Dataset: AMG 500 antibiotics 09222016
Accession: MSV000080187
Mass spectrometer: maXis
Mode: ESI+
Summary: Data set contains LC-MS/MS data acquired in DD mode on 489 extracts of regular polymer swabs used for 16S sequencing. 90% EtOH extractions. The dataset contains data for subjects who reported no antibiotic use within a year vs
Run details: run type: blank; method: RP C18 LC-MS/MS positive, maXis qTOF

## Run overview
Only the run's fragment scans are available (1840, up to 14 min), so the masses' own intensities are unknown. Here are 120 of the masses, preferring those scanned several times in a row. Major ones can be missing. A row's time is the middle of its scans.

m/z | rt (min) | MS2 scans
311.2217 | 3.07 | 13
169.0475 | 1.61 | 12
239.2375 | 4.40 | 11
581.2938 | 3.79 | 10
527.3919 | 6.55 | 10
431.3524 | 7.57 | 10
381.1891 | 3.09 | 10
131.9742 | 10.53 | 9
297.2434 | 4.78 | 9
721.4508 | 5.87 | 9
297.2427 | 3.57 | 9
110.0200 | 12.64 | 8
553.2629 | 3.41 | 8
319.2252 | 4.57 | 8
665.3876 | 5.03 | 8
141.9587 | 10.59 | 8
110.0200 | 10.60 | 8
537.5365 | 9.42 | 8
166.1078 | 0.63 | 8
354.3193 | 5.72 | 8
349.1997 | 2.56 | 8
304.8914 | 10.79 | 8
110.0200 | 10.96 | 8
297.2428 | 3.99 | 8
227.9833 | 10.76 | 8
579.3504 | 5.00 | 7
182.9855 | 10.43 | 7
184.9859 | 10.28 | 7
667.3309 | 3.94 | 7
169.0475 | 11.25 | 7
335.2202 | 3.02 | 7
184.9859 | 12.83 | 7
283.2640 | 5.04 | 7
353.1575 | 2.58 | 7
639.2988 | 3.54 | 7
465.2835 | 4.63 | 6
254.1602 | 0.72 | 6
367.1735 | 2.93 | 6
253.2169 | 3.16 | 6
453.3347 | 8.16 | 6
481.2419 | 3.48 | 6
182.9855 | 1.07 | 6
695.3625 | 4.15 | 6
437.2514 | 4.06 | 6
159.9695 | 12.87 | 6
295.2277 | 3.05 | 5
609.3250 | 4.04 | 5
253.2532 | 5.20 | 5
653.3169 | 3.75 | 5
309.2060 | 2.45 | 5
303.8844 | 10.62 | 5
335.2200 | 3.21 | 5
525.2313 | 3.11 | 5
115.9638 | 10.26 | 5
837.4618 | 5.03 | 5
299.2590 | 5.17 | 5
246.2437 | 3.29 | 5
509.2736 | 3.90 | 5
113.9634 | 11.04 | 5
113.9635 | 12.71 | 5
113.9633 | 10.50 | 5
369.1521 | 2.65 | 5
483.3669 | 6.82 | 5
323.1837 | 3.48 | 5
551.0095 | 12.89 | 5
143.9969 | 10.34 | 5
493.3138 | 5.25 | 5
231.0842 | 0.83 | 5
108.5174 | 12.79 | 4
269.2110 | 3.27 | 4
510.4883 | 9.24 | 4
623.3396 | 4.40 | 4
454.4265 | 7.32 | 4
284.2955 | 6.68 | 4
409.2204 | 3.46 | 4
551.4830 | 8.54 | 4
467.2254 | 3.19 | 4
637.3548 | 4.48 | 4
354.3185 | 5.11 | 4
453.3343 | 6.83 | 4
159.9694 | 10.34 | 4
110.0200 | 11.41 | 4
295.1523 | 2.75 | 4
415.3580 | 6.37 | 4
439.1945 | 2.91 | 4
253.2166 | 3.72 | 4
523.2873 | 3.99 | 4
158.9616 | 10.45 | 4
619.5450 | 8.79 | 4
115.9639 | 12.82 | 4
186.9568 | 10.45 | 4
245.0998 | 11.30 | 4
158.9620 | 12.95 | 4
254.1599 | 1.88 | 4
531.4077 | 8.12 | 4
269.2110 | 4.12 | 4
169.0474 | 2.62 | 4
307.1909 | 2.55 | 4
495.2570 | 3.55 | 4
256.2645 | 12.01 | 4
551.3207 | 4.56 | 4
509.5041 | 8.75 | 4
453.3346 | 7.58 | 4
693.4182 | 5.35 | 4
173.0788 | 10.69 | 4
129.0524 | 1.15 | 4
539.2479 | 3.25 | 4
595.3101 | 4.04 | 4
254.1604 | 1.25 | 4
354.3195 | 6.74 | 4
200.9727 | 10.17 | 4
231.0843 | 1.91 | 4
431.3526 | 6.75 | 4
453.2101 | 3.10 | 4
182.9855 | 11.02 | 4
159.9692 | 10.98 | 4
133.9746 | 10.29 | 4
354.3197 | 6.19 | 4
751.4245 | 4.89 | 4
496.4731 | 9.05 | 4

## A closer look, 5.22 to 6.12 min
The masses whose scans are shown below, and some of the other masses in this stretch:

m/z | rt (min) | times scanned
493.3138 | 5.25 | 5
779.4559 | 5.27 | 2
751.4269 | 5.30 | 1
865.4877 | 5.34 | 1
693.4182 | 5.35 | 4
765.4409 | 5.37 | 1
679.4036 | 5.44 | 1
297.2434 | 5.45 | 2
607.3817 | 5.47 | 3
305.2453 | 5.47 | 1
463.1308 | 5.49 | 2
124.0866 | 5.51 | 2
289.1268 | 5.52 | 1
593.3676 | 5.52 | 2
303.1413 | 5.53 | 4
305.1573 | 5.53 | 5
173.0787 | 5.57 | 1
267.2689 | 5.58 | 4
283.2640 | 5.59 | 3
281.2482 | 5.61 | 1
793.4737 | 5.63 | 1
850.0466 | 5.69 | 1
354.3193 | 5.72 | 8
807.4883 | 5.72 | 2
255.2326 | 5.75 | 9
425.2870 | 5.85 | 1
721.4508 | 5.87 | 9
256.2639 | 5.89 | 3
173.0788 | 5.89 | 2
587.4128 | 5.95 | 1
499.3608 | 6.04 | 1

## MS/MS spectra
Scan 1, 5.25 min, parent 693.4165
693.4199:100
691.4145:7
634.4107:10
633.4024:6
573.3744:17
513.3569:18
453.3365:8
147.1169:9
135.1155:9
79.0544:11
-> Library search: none. Formula: undetermined. Small ions: 147.1169 C11H15+, 79.0544 C6H7+.

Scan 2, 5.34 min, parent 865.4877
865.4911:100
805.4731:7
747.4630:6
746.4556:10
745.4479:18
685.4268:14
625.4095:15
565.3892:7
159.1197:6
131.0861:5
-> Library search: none. Formula: undetermined. Neutral losses: C6H12O6 to 685.4268. Small ions: 131.0861 C10H11+.

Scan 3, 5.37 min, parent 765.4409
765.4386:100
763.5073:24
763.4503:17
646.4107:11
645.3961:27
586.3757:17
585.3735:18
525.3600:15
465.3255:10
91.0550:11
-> Best ion formula, uncertain: C41H65O13+. A better scan would help confirm this.

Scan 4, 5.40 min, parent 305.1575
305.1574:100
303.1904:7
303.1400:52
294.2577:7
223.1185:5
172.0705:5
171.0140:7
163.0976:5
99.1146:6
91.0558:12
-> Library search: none. Formula: undetermined. Small ions: 172.0705 C6H10N3O3+.

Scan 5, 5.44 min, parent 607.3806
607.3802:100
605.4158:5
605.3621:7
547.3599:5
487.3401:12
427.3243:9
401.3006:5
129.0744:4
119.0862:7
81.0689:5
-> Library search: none. Formula: undetermined. Neutral losses: C2H4O2 to 547.3599. Small ions: 119.0862 C9H11+.

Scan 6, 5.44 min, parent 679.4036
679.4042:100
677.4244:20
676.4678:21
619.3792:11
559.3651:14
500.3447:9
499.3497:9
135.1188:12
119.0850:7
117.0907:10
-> Best ion formula, uncertain: C37H59O11+. A better scan would help confirm this.

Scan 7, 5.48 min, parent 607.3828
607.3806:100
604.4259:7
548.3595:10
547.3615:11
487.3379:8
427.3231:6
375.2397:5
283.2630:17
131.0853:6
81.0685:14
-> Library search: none. Formula: undetermined. Neutral losses: C2H4O2 to 547.3615. Small ions: 131.0853 C10H11+.

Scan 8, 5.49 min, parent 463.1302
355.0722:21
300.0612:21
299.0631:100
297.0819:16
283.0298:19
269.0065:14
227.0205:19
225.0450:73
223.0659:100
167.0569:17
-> Reads as siloxane background ion. Estimated probability 1.00.

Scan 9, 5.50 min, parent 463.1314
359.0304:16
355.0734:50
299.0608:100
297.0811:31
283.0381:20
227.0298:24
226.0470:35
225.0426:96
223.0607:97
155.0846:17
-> Reads as siloxane background ion. Estimated probability 0.57.

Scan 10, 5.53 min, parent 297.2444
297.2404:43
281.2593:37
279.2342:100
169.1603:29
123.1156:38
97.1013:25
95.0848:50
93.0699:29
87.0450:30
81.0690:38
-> Best ion formula, uncertain: C18H33O3+. A better scan would help confirm this.

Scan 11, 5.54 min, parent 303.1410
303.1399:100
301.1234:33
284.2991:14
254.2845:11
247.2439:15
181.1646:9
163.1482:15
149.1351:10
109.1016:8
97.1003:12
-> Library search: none. Formula: undetermined. Small ions: 163.1482 C12H19+, 109.1016 C8H13+, 97.1003 C7H13+.

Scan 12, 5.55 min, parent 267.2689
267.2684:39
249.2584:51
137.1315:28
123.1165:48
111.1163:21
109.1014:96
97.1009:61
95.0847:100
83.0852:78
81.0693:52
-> The ion is C18H35O+. Estimated probability 1.00.
Peak formulas, by exact mass:
267.2684: C18H35O+ precursor
249.2584: C18H33+ loss of H2O
137.1315: C10H17+
123.1165: C9H15+
111.1163: C8H15+
109.1014: C8H13+
97.1009: C7H13+
95.0847: C7H11+
83.0852: C6H11+
81.0693: C6H9+

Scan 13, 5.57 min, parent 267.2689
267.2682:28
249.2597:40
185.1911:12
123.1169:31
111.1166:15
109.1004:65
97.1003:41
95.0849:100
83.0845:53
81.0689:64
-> The ion is C18H35O+. Estimated probability 1.00.
Peak formulas, by exact mass:
267.2682: C18H35O+ precursor
123.1169: C9H15+
111.1166: C8H15+
109.1004: C8H13+
97.1003: C7H13+
95.0849: C7H11+
83.0845: C6H11+
81.0689: C6H9+

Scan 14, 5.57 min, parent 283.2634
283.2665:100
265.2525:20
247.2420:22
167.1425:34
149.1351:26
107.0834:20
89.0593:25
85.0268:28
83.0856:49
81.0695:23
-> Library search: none. Formula: undetermined. Neutral losses: H2O to 265.2525, 2 H2O to 247.2420. Small ions: 89.0593 C4H9O2+, 83.0856 C6H11+, 81.0695 C6H9+. Often a marker: 89.0593 (polyethylene glycol unit); isomers are possible.

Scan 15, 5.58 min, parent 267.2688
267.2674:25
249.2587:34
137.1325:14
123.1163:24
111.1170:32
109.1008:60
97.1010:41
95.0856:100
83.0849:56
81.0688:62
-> The ion is C18H35O+. Estimated probability 1.00.
Peak formulas, by exact mass:
267.2674: C18H35O+ precursor
249.2587: C18H33+ loss of H2O
137.1325: C10H17+
123.1163: C9H15+
111.1170: C8H15+
109.1008: C8H13+
97.1010: C7H13+
95.0856: C7H11+
83.0849: C6H11+
81.0688: C6H9+

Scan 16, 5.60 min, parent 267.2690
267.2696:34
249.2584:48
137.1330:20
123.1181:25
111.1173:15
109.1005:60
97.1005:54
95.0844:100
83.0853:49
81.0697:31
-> The ion is C18H35O+. Estimated probability 1.00.
Peak formulas, by exact mass:
267.2696: C18H35O+ precursor
249.2584: C18H33+ loss of H2O
137.1330: C10H17+
111.1173: C8H15+
109.1005: C8H13+
97.1005: C7H13+
95.0844: C7H11+
83.0853: C6H11+
81.0697: C6H9+

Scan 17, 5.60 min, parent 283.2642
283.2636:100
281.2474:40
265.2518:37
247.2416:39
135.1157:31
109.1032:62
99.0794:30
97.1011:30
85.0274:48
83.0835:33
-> Best ion formula, uncertain: C18H35O2+.

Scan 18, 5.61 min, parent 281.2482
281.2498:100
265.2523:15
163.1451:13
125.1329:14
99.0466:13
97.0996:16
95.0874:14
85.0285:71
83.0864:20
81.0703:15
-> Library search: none. Tentative formulas, best first: C18H33O2+, score 0.88. Under C18H33O2+: assigned product ions: 125.1329 C9H17+, 85.0285 C4H5O2+, 83.0864 C6H11+, 81.0703 C6H9+.

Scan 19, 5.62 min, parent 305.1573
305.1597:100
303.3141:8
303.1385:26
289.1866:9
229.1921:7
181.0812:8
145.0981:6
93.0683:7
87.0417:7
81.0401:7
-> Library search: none. Formula: undetermined.

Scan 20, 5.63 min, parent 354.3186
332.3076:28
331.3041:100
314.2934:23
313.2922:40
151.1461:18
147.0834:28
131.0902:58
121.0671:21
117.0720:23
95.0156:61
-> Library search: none. Formula: undetermined.

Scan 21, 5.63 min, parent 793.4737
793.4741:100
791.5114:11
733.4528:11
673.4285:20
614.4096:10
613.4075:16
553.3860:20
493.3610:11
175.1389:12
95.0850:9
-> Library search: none. Formula: undetermined. Neutral losses: C2H4O2 to 733.4528, C6H12O6 to 613.4075. Small ions: 95.0850 C7H11+.

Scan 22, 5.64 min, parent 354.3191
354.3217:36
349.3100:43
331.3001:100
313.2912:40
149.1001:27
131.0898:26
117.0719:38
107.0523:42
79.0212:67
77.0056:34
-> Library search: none. Formula: undetermined.

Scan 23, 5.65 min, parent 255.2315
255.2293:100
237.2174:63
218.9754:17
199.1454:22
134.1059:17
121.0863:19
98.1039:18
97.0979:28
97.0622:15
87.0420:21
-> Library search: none. Formula: undetermined.

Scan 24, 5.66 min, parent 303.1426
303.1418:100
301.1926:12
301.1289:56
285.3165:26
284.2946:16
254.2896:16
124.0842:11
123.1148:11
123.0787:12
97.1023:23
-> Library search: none. Formula: undetermined. Neutral losses: C6H12O6 to 123.0787.

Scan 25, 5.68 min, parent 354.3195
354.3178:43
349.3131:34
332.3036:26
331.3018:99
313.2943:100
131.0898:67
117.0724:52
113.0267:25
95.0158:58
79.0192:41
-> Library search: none. Formula: undetermined.

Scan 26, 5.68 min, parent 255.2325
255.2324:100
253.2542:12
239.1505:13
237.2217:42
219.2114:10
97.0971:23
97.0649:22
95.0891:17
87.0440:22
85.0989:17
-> The ion is C16H31O2+.

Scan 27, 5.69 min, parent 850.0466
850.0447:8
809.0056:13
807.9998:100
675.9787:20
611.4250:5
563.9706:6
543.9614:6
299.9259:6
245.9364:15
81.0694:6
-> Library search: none. Formula: undetermined. Neutral losses: C3H6 to 807.9998. Small ions: 81.0694 C6H9+.

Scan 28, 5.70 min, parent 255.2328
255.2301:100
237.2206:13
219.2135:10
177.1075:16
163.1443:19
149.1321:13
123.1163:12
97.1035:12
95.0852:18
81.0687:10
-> Best ion formula, uncertain: C16H31O2+.

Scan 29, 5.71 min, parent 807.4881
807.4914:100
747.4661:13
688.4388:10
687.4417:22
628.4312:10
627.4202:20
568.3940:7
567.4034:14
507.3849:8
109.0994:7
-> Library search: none. Formula: undetermined. Neutral losses: C2H4O2 to 747.4661.

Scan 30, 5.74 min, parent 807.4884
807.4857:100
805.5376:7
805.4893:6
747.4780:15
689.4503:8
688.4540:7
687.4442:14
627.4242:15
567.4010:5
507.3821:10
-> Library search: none. Formula: undetermined. Neutral losses: C6H12O6 to 627.4242.

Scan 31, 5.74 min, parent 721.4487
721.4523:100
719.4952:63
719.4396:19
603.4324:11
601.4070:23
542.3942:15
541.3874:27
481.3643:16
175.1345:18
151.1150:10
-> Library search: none. Formula: undetermined. Neutral losses: C6H12O6 to 541.3874.

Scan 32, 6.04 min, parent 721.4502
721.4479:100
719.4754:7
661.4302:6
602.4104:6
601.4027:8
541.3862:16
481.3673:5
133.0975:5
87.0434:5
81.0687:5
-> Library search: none. Formula: undetermined. Neutral losses: C2H4O2 to 661.4302, C6H12O6 to 541.3862. Small ions: 87.0434 C4H7O2+.

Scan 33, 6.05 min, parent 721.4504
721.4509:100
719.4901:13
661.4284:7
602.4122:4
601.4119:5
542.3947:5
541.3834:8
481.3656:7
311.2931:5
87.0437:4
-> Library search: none. Formula: undetermined. Neutral losses: C2H4O2 to 661.4284, C6H12O6 to 541.3834. Small ions: 87.0437 C4H7O2+.

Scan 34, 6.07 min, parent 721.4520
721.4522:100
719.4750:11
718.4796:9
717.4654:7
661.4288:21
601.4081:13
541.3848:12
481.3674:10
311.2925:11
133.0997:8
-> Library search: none. Formula: undetermined. Neutral losses: C2H4O2 to 661.4288, C6H12O6 to 541.3848.

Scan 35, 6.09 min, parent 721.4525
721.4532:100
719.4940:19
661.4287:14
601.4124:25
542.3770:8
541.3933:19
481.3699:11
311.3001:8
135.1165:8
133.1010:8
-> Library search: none. Formula: undetermined. Neutral losses: C2H4O2 to 661.4287. Small ions: 135.1165 C10H15+, 133.1010 C10H13+.

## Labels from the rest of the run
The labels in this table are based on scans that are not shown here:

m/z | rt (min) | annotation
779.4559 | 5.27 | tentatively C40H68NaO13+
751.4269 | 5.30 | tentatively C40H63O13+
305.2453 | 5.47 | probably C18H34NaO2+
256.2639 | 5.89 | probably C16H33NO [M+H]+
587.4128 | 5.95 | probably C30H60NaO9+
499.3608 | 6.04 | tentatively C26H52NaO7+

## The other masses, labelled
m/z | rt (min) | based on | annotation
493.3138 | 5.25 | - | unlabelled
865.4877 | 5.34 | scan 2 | unlabelled
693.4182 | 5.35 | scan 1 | unlabelled
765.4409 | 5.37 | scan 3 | tentatively C41H65O13+
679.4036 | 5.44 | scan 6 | tentatively C37H59O11+
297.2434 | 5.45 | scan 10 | tentatively C18H33O3+
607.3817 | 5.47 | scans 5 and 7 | unlabelled
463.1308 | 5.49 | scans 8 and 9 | probably a siloxane background ion
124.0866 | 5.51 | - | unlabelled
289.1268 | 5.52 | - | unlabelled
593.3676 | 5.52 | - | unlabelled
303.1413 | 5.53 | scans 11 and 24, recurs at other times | unlabelled (perhaps background, or a peak's tail)
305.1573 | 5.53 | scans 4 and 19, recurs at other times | unlabelled (perhaps background, or a peak's tail)
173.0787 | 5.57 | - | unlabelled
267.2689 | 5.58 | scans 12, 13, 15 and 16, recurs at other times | C18H35O+ (perhaps background, or a peak's tail)
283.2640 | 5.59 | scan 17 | tentatively C18H35O2+
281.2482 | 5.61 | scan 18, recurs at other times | unlabelled (perhaps background, or a peak's tail)
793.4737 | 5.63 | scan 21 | unlabelled
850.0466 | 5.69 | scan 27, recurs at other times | unlabelled (perhaps background, or a peak's tail)
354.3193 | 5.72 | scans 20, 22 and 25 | unlabelled
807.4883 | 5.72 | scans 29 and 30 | unlabelled
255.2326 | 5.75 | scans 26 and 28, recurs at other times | probably C16H31O2+ (perhaps background, or a peak's tail)
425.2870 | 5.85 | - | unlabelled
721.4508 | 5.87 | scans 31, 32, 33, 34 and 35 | unlabelled
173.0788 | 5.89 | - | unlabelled